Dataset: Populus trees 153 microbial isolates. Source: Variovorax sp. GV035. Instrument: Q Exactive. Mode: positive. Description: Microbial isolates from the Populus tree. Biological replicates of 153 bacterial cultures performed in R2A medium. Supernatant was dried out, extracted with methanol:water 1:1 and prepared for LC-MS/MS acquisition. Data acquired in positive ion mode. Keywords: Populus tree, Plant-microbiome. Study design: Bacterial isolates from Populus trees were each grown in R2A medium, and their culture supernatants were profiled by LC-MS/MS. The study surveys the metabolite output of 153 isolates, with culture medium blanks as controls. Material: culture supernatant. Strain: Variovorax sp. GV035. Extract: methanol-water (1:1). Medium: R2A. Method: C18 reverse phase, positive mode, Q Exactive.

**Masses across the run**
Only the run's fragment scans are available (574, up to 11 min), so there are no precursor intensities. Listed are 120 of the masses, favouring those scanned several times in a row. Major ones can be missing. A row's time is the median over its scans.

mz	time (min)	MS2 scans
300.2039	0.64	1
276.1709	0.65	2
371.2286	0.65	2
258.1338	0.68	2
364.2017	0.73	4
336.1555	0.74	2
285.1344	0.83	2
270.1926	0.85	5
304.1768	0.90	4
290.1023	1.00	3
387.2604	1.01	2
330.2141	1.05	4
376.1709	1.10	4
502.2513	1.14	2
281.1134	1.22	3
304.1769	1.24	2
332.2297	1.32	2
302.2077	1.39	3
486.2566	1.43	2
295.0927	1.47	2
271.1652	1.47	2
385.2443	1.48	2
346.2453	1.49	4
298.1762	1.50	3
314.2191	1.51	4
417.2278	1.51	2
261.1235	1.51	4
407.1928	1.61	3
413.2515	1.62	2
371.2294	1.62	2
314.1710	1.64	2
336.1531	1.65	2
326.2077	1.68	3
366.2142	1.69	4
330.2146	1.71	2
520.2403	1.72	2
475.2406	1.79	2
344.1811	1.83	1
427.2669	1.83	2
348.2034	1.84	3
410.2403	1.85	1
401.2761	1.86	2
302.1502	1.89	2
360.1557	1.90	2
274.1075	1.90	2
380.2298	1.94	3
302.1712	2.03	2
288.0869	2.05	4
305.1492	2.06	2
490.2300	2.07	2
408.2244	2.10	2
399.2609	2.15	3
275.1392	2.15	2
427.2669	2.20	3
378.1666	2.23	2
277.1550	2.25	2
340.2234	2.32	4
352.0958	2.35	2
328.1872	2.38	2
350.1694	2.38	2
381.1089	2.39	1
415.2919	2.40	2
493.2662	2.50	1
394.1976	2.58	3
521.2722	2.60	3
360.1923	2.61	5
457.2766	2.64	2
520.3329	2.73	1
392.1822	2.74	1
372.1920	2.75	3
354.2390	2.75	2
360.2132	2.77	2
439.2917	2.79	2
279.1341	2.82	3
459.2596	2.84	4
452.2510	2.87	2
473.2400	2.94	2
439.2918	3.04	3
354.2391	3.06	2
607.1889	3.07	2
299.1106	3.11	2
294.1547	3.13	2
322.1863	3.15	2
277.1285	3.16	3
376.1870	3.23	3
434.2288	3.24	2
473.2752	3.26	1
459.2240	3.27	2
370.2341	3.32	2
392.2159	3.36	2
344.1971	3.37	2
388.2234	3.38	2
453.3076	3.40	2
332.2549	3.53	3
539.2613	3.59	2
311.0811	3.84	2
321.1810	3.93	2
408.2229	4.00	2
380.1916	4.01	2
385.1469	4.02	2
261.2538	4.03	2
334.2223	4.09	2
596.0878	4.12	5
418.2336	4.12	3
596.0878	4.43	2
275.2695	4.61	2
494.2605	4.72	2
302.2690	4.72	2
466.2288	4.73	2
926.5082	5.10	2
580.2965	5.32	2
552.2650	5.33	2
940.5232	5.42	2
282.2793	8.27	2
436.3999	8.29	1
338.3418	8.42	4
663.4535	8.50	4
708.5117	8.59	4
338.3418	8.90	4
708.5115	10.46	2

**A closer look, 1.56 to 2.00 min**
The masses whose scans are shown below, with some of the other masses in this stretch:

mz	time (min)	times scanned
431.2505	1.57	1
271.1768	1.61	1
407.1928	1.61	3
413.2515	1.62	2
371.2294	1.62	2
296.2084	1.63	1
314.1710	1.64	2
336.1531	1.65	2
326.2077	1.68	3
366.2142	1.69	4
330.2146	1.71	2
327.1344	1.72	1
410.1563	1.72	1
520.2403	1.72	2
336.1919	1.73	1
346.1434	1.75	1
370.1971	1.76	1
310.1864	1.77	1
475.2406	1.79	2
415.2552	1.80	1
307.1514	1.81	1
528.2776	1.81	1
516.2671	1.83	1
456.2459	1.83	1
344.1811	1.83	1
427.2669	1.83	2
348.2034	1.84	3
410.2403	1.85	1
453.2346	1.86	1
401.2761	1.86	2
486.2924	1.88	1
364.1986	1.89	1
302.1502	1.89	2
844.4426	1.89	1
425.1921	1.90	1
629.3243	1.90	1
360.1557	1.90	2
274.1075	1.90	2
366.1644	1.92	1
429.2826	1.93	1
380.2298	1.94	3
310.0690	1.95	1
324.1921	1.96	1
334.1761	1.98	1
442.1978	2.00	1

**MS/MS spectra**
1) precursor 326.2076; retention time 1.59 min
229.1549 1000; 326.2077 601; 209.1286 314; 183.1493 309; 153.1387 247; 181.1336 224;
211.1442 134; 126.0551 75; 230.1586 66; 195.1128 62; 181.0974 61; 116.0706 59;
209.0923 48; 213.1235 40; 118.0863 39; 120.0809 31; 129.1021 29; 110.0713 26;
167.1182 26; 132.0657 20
Ion C16H28N3O4+, likely [M+H]+ of C16H27N3O4; structure open. Likely class: Polypeptides.
Fragment ions: 326.2077: C16H28N3O4+ (precursor); 229.1549: C11H21N2O3+ (loss of C5H7NO); 213.1235: C10H17N2O3+; 211.1442: C11H19N2O2+; 209.1286: C11H17N2O2+; 209.0923: C10H13N2O3+; 195.1128: C10H15N2O2+; 183.1493: C10H19N2O+; 181.1336: C10H17N2O+; 181.0974: C9H13N2O2+; 153.1387: C9H17N2+; 126.0551: C6H8NO2+; 116.0706: C5H10NO2+
Structure candidates for C16H27N3O4 [M+H]+, most likely first: 0.20 Pro-Ile-Pro, CCC(C)C(NC(=O)C1CCCN1)C(=O)N1CCCC1C(=O)O; 0.11 Pro-Pro-Ile, CCC(C)C(NC(=O)C1CCCN1C(=O)C1CCCN1)C(=O)O; 0.08 Pro-Leu-Pro, CC(C)CC(NC(=O)C1CCCN1)C(=O)N1CCCC1C(=O)O; 0.05 Pro-Pro-Leu, CC(C)CC(NC(=O)C1CCCN1C(=O)C1CCCN1)C(=O)O; 0.56 not listed

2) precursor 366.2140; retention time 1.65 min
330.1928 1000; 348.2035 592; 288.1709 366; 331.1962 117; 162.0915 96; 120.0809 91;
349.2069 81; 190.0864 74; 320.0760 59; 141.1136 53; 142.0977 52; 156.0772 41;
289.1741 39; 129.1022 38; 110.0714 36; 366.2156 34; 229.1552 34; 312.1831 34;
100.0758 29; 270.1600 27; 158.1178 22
Best formula C17H27N5O4 as [M+H]+; not identified further.
Fragment ions: 366.2156: C17H28N5O4+ (precursor); 348.2035: C17H26N5O3+ (loss of H2O); 330.1928: C17H24N5O2+ (loss of 2 H2O); 288.1709: C16H22N3O2+ (loss of CH6N2O2); 190.0864: C11H12NO2+; 162.0915: C10H12NO+; 156.0772: C6H10N3O2+; 142.0977: C6H12N3O+; 141.1136: C6H13N4+

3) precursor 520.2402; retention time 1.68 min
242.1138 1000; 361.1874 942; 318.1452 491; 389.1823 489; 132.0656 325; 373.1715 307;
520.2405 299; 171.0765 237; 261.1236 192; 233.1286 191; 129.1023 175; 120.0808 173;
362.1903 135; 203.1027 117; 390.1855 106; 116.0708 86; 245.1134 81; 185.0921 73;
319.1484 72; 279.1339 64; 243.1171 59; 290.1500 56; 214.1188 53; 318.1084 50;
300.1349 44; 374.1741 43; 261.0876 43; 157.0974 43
Ion C24H34N5O8+, likely [M+H]+ of C24H33N5O8; structure open.
Fragment ions: 520.2405: C24H34N5O8+ (precursor); 389.1823: C19H25N4O5+; 373.1715: C15H25N4O7+; 318.1452: C16H20N3O4+; 318.1084: C15H16N3O5+; 300.1349: C16H18N3O3+; 290.1500: C15H20N3O3+; 279.1339: C14H19N2O4+; 261.1236: C14H17N2O3+; 261.0876: C13H13N2O4+; 245.1134: C10H17N2O5+; 242.1138: C10H16N3O4+; 233.1286: C13H17N2O2+; 214.1188: C9H16N3O3+; 203.1027: C8H15N2O4+; 185.0921: C8H13N2O3+; 171.0765: C7H11N2O3+; 157.0974: C7H13N2O2+; 132.0656: C5H10NO3+; 116.0708: C5H10NO2+
Structure candidates for C24H33N5O8 [M+H]+, most likely first: 0.17 CC(N)C(=O)N1CC(O)CC1C(=O)NCC(=O)NC(Cc1ccccc1)C(=O)N1CC(O)CC1C(=O)O (in silico); 0.83 not listed

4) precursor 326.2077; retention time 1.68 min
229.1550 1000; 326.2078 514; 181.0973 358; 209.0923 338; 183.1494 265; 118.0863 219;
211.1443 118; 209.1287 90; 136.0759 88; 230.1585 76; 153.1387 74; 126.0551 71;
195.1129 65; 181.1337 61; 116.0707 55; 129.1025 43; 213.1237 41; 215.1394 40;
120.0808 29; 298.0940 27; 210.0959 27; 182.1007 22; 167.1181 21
Ion C16H28N3O4+, likely [M+H]+ of C16H27N3O4; structure open.
Fragment ions: 326.2078: C16H28N3O4+ (precursor); 229.1550: C11H21N2O3+ (loss of C5H7NO); 213.1237: C10H17N2O3+; 211.1443: C11H19N2O2+; 209.1287: C11H17N2O2+; 209.0923: C10H13N2O3+; 195.1129: C10H15N2O2+; 183.1494: C10H19N2O+; 181.1337: C10H17N2O+; 181.0973: C9H13N2O2+; 153.1387: C9H17N2+; 136.0759: C8H10NO+; 126.0551: C6H8NO2+; 118.0863: C5H12NO2+; 116.0707: C5H10NO2+
Structure candidates for C16H27N3O4 [M+H]+, most likely first: 0.20 Pro-Pro-Ile, CCC(C)C(NC(=O)C1CCCN1C(=O)C1CCCN1)C(=O)O; 0.08 Pro-Pro-Leu, CC(C)CC(NC(=O)C1CCCN1C(=O)C1CCCN1)C(=O)O; 0.72 not listed

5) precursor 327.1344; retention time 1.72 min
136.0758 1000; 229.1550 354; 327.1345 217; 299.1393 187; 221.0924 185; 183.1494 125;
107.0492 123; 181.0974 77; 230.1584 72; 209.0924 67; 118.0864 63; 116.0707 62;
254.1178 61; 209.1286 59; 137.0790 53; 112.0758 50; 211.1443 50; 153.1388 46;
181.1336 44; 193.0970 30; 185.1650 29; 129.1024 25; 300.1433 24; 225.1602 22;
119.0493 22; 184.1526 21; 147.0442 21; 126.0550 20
[M+H]+ of C18H18N2O4; a weak lead is O=C1NC(Cc2ccc(O)cc2)C(=O)NC1Cc1ccc(O)cc1 or something close to it.
Fragment ions: 327.1345: C18H19N2O4+ (precursor); 299.1393: C17H19N2O3+ (loss of CO); 254.1178: C16H16NO2+ (loss of C2H3NO2); 221.0924: C11H13N2O3+; 209.0924: C10H13N2O3+; 181.0974: C9H13N2O2+; 136.0758: C8H10NO+; 118.0864: C5H12NO2+; 116.0707: C5H10NO2+; 112.0758: C6H10NO+; 107.0492: C7H7O+

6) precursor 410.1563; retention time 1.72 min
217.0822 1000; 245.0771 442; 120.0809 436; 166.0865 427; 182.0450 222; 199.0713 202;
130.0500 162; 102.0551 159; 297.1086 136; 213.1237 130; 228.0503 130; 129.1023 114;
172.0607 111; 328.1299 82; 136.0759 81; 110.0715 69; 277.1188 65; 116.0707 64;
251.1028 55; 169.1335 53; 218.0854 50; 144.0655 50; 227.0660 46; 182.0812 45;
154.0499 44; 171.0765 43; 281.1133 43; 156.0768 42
Ion C18H24N3O8+, likely [M+H]+ of C18H23N3O8; structure open.
Fragment ions: 328.1299: C17H18N3O4+; 297.1086: C13H17N2O6+; 281.1133: C13H17N2O5+; 277.1188: C14H17N2O4+; 251.1028: C12H15N2O4+; 245.0771: C9H13N2O6+; 228.0503: C9H10NO6+; 227.0660: C9H11N2O5+; 217.0822: C8H13N2O5+; 213.1237: C10H17N2O3+; 199.0713: C8H11N2O4+; 182.0812: C9H12NO3+; 182.0450: C8H8NO4+; 172.0607: C7H10NO4+; 171.0765: C7H11N2O3+; 169.1335: C9H17N2O+; 166.0865: C9H12NO2+; 156.0768: C6H10N3O2+; 154.0499: C7H8NO3+; 144.0655: C6H10NO3+; 136.0759: C8H10NO+; 130.0500: C5H8NO3+; 116.0707: C5H10NO2+; 110.0715: C5H8N3+; 102.0551: C4H8NO2+
Structure candidates for C18H23N3O8 [M+H]+, most likely first: 0.46 Asp-Glu-Phe, NC(CC(=O)O)C(=O)NC(CCC(=O)O)C(=O)NC(Cc1ccccc1)C(=O)O; 0.54 not listed

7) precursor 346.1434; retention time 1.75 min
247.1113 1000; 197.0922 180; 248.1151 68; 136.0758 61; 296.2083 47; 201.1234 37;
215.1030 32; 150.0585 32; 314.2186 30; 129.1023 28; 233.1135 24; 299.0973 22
Ion C14H24N3O5S+, likely [M+H]+ of C14H23N3O5S; structure open.
Fragment ions: 247.1113: C10H19N2O3S+ (loss of C4H5NO2); 197.0922: C9H13N2O3+; 136.0758: C8H10NO+
Structure candidates for C14H23N3O5S [M+H]+, most likely first: 0.10 CSCCC(NC(=O)C1CCCN1C(=O)CNC(C)=O)C(=O)O (in silico); 0.90 not listed

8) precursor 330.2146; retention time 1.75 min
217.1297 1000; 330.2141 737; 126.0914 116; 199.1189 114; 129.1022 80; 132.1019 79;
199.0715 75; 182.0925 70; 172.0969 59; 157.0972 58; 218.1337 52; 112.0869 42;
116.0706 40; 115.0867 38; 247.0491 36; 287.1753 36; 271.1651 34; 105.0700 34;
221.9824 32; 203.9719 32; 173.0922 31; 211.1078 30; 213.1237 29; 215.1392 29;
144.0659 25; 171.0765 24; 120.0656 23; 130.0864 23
Best ion formula, uncertain: C14H28N5O4+.
Fragment ions: 330.2141: C14H28N5O4+ (precursor); 217.1297: C8H17N4O3+; 199.1189: C8H15N4O2+; 199.0715: C8H11N2O4+; 182.0925: C8H12N3O2+; 172.0969: C8H14NO3+; 157.0972: C7H13N2O2+; 132.1019: C6H14NO2+; 126.0914: C7H12NO+; 116.0706: C5H10NO2+; 112.0869: C5H10N3+

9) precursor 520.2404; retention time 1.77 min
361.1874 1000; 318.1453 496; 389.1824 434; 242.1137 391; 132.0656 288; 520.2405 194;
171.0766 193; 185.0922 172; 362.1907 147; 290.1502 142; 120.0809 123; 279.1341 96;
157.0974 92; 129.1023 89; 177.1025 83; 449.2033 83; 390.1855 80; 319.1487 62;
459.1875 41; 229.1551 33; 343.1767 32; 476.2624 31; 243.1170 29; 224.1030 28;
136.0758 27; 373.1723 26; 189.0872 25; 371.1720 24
Ion C24H34N5O8+, likely [M+H]+ of C24H33N5O8; structure open. Likely class: Carboxylic acids and derivatives.
Fragment ions: 520.2405: C24H34N5O8+ (precursor); 459.1875: C22H27N4O7+ (loss of C2H7NO); 449.2033: C21H29N4O7+ (loss of C3H5NO); 389.1824: C19H25N4O5+; 318.1453: C16H20N3O4+; 290.1502: C15H20N3O3+; 279.1341: C14H19N2O4+; 242.1137: C10H16N3O4+; 185.0922: C8H13N2O3+; 177.1025: C10H13N2O+; 171.0766: C7H11N2O3+; 157.0974: C7H13N2O2+; 132.0656: C5H10NO3+
Structure candidates for C24H33N5O8 [M+H]+, most likely first: 0.17 CC(N)C(=O)N1CC(O)CC1C(=O)NCC(=O)NC(Cc1ccccc1)C(=O)N1CC(O)CC1C(=O)O (in silico); 0.83 not listed

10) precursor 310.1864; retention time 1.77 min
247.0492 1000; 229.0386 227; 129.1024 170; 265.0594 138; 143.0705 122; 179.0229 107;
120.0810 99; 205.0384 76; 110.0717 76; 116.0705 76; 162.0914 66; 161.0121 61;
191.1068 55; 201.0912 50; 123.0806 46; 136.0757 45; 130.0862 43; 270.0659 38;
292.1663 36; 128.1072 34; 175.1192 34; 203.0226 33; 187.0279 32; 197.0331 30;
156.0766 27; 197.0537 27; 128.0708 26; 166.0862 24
Small ions: 116.0705 C5H10NO2+, 110.0717 C5H8N3+.

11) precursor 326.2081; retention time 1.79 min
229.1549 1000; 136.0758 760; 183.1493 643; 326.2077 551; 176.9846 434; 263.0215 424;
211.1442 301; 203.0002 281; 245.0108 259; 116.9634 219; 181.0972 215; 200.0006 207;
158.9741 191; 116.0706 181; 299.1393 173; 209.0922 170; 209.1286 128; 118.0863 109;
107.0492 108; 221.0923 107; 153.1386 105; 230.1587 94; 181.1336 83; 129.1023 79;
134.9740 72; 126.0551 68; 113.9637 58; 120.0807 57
Ion C16H28N3O4+, likely [M+H]+ of C16H27N3O4; structure open.
Fragment ions: 326.2077: C16H28N3O4+ (precursor); 229.1549: C11H21N2O3+ (loss of C5H7NO); 211.1442: C11H19N2O2+; 209.1286: C11H17N2O2+; 209.0922: C10H13N2O3+; 183.1493: C10H19N2O+; 181.1336: C10H17N2O+; 181.0972: C9H13N2O2+; 153.1386: C9H17N2+; 136.0758: C8H10NO+; 126.0551: C6H8NO2+; 118.0863: C5H12NO2+; 116.0706: C5H10NO2+; 107.0492: C7H7O+

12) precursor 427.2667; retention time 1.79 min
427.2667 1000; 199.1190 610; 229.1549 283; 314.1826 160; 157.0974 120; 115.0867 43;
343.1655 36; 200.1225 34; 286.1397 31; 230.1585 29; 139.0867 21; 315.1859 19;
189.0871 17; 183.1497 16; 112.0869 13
Ion C19H35N6O5+, likely [M+H]+ of C19H34N6O5; structure open.
Fragment ions: 427.2667: C19H35N6O5+ (precursor); 314.1826: C13H24N5O4+; 286.1397: C12H20N3O5+; 229.1549: C11H21N2O3+; 199.1190: C8H15N4O2+; 157.0974: C7H13N2O2+; 115.0867: C5H11N2O+

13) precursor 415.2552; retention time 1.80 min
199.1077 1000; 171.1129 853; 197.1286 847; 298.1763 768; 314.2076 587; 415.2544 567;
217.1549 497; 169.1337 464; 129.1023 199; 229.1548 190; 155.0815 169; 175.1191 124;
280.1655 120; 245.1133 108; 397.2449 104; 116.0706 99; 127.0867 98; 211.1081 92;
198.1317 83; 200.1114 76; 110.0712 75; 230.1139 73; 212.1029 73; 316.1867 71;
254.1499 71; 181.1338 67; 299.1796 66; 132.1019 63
Ion C19H35N4O6+, likely [M+H]+ of C19H34N4O6; structure open. Likely class: Polypeptides.
Fragment ions: 415.2544: C19H35N4O6+ (precursor); 397.2449: C19H33N4O5+ (loss of H2O); 316.1867: C14H26N3O5+ (loss of C5H9NO); 314.2076: C15H28N3O4+; 298.1763: C14H24N3O4+; 280.1655: C14H22N3O3+; 254.1499: C12H20N3O3+; 245.1133: C10H17N2O5+; 230.1139: C9H16N3O4+; 229.1548: C11H21N2O3+; 217.1549: C10H21N2O3+; 212.1029: C9H14N3O3+; 211.1081: C10H15N2O3+; 199.1077: C9H15N2O3+; 197.1286: C10H17N2O2+; 181.1338: C10H17N2O+; 175.1191: C6H15N4O2+; 171.1129: C8H15N2O2+; 169.1337: C9H17N2O+; 155.0815: C7H11N2O2+; 132.1019: C6H14NO2+; 127.0867: C6H11N2O+; 116.0706: C5H10NO2+; 110.0712: C5H8N3+
Structure candidates for C19H34N4O6 [M+H]+, most likely first: 0.18 CC(C)C(NC(=O)C(NC(=O)C1CCCN1C(=O)C(N)C(C)O)C(C)C)C(=O)O (in silico); 0.82 not listed

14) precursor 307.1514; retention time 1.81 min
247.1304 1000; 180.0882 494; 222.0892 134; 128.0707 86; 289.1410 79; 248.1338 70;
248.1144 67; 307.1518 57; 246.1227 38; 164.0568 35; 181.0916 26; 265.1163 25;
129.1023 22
Precursor loses C2H4O2 to 247.1304. Small ions: 128.0707 C6H10NO2+.

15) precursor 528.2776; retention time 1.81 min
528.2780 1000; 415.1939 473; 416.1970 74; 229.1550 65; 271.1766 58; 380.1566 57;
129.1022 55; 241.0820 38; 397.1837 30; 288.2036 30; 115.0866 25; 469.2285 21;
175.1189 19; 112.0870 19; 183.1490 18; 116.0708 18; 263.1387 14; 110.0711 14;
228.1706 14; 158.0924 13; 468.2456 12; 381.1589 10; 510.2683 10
Ion C22H38N7O8+, likely [M+H]+ of C22H37N7O8; structure open.
Fragment ions: 528.2780: C22H38N7O8+ (precursor); 415.1939: C16H27N6O7+; 397.1837: C16H25N6O6+; 380.1566: C16H22N5O6+; 288.2036: C12H26N5O3+; 271.1766: C12H23N4O3+; 241.0820: C10H13N2O5+; 229.1550: C11H21N2O3+; 115.0866: C5H11N2O+

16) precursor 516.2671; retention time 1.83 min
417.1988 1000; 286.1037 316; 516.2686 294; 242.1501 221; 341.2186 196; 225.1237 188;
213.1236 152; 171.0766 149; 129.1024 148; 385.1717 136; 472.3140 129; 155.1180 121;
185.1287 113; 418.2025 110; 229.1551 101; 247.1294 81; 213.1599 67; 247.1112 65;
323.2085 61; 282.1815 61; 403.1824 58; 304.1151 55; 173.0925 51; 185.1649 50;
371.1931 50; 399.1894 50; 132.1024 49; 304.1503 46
Best ion formula, uncertain: C22H38N5O9+. This ion alone may not settle the call.
Fragment ions: 516.2686: C22H38N5O9+ (precursor); 417.1988: C17H29N4O8+ (loss of C5H9NO); 403.1824: C16H27N4O8+; 385.1717: C16H25N4O7+; 371.1931: C16H27N4O6+; 323.2085: C16H27N4O3+; 304.1503: C12H22N3O6+; 304.1151: C11H18N3O7+; 286.1037: C11H16N3O6+; 282.1815: C14H24N3O3+; 247.1294: C10H19N2O5+; 247.1112: C18H15O+; 242.1501: C11H20N3O3+; 229.1551: C11H21N2O3+; 225.1237: C11H17N2O3+; 213.1599: C11H21N2O2+; 213.1236: C10H17N2O3+; 185.1649: C10H21N2O+; 185.1287: C9H17N2O2+; 173.0925: C7H13N2O3+; 171.0766: C7H11N2O3+; 155.1180: C8H15N2O+; 132.1024: C6H14NO2+

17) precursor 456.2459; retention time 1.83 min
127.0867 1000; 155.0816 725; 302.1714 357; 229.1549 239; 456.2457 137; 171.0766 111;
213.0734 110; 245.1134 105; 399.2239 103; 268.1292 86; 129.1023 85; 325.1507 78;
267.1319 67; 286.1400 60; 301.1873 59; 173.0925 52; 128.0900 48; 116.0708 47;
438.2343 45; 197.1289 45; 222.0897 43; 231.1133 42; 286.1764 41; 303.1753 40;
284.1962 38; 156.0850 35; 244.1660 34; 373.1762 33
Ion C20H34N5O7+, likely [M+H]+ of C20H33N5O7; structure open. Likely class: Polypeptides.
Fragment ions: 456.2457: C20H34N5O7+ (precursor); 438.2343: C20H32N5O6+ (loss of H2O); 399.2239: C18H31N4O6+ (loss of C2H3NO); 325.1507: C14H21N4O5+; 302.1714: C13H24N3O5+; 301.1873: C13H25N4O4+; 286.1764: C13H24N3O4+; 286.1400: C12H20N3O5+; 268.1292: C12H18N3O4+; 245.1134: C10H17N2O5+; 231.1133: C13H15N2O2+; 229.1549: C11H21N2O3+; 197.1289: C10H17N2O2+; 173.0925: C7H13N2O3+; 171.0766: C7H11N2O3+; 155.0816: C7H11N2O2+; 127.0867: C6H11N2O+; 116.0708: C5H10NO2+

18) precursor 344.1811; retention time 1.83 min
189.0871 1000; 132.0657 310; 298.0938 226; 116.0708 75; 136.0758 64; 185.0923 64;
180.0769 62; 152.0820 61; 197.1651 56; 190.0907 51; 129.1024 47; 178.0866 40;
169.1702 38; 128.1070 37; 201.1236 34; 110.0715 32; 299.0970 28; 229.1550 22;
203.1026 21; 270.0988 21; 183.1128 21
Ion C15H26N3O6+, likely [M+H]+ of C15H25N3O6; structure open.
Fragment ions: 197.1651: C11H21N2O+; 189.0871: C7H13N2O4+; 185.0923: C8H13N2O3+; 180.0769: C8H10N3O2+; 152.0820: C7H10N3O+; 136.0758: C8H10NO+; 132.0657: C5H10NO3+; 116.0708: C5H10NO2+

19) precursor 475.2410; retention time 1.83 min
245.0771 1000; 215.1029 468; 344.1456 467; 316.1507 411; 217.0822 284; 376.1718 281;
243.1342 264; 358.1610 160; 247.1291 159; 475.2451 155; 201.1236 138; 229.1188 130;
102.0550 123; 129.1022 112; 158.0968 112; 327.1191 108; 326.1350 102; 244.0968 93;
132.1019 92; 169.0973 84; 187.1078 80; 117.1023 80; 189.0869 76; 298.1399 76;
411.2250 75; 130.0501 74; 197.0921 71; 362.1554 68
Ion C20H35N4O9+, likely [M+H]+ of C20H34N4O9; structure open. Likely class: Polypeptides.
Fragment ions: 475.2451: C20H35N4O9+ (precursor); 411.2250: C19H31N4O6+ (loss of CH2O2 + H2O); 376.1718: C15H26N3O8+ (loss of C5H9NO); 362.1554: C14H24N3O8+; 358.1610: C15H24N3O7+; 344.1456: C14H22N3O7+; 327.1191: C14H19N2O7+; 326.1350: C14H20N3O6+; 316.1507: C13H22N3O6+; 298.1399: C13H20N3O5+; 247.1291: C10H19N2O5+; 245.0771: C9H13N2O6+; 244.0968: C14H14NO3+; 243.1342: C11H19N2O4+; 229.1188: C10H17N2O4+; 217.0822: C8H13N2O5+; 215.1029: C9H15N2O4+; 201.1236: C9H17N2O3+; 197.0921: C9H13N2O3+; 189.0869: C7H13N2O4+; 187.1078: C8H15N2O3+; 169.0973: C8H13N2O2+; 158.0968: C11H12N+; 132.1019: C6H14NO2+; 130.0501: C5H8NO3+; 117.1023: C5H13N2O+; 102.0550: C4H8NO2+

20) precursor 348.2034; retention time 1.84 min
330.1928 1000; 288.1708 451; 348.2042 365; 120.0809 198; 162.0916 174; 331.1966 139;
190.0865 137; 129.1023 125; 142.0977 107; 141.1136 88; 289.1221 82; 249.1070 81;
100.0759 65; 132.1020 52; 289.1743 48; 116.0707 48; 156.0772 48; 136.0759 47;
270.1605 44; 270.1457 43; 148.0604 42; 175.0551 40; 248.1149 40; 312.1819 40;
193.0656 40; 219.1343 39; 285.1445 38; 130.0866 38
Level 4: C17H26N5O3+.
Fragment ions: 348.2042: C17H26N5O3+ (precursor); 330.1928: C17H24N5O2+ (loss of H2O); 288.1708: C16H22N3O2+ (loss of CH4N2O); 270.1605: C16H20N3O+ (loss of CH6N2O2); 190.0865: C11H12NO2+; 162.0916: C10H12NO+; 156.0772: C6H10N3O2+; 142.0977: C6H12N3O+; 141.1136: C6H13N4+; 136.0759: C8H10NO+; 132.1020: C6H14NO2+; 116.0707: C5H10NO2+; 100.0759: C5H10NO+

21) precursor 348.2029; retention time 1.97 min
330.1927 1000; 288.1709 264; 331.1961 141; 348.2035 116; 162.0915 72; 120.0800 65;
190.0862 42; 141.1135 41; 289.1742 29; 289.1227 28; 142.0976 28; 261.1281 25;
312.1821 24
Precursor loses H2O to 330.1927.

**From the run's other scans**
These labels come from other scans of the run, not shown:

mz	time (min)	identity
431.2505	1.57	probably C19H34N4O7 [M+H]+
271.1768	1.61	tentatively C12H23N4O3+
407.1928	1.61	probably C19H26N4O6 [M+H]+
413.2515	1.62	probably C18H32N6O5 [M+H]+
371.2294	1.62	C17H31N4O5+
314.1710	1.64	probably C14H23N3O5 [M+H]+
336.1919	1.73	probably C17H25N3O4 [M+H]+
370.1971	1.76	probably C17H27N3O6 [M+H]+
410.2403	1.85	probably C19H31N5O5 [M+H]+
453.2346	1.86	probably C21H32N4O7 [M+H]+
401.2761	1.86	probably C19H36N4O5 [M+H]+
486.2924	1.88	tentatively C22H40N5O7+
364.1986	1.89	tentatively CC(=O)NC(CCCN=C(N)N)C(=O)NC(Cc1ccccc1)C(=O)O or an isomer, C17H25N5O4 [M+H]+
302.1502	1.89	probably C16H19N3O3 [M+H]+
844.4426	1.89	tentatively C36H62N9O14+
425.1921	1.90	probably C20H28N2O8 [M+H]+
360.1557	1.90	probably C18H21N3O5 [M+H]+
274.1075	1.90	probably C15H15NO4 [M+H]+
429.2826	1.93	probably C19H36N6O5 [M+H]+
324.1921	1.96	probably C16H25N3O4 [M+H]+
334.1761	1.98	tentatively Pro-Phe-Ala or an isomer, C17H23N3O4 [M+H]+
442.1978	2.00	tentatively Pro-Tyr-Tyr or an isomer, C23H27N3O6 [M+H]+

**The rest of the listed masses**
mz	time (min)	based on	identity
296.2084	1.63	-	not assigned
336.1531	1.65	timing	probably [M+Na]+ of the molecule that gives 314.1710 (C14H23N3O5)
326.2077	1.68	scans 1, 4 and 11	probably C16H27N3O4 [M+H]+
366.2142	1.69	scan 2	probably C17H27N5O4 [M+H]+
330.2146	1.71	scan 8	tentatively C14H28N5O4+
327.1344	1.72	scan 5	tentatively O=C1NC(Cc2ccc(O)cc2)C(=O)NC1Cc1ccc(O)cc1 or an isomer, C18H18N2O4 [M+H]+
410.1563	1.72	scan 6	probably C18H23N3O8 [M+H]+
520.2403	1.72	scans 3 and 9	probably C24H33N5O8 [M+H]+
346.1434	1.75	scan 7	probably C14H23N3O5S [M+H]+
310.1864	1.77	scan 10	not assigned
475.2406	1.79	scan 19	probably C20H34N4O9 [M+H]+
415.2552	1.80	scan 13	probably C19H34N4O6 [M+H]+
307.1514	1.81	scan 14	not assigned
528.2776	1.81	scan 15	probably C22H37N7O8 [M+H]+
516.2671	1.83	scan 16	tentatively C22H38N5O9+
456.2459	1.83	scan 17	probably C20H33N5O7 [M+H]+
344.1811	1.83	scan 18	probably C15H25N3O6 [M+H]+
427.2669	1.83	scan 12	probably C19H34N6O5 [M+H]+
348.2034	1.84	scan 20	C17H26N5O3+
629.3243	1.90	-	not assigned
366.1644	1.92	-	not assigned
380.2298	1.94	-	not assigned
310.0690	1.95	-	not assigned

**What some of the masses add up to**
- At 1.64 min, 2 masses probably come from one molecule, C14H23N3O5: 314.1710 [M+H]+ and 336.1531 [M+Na]+.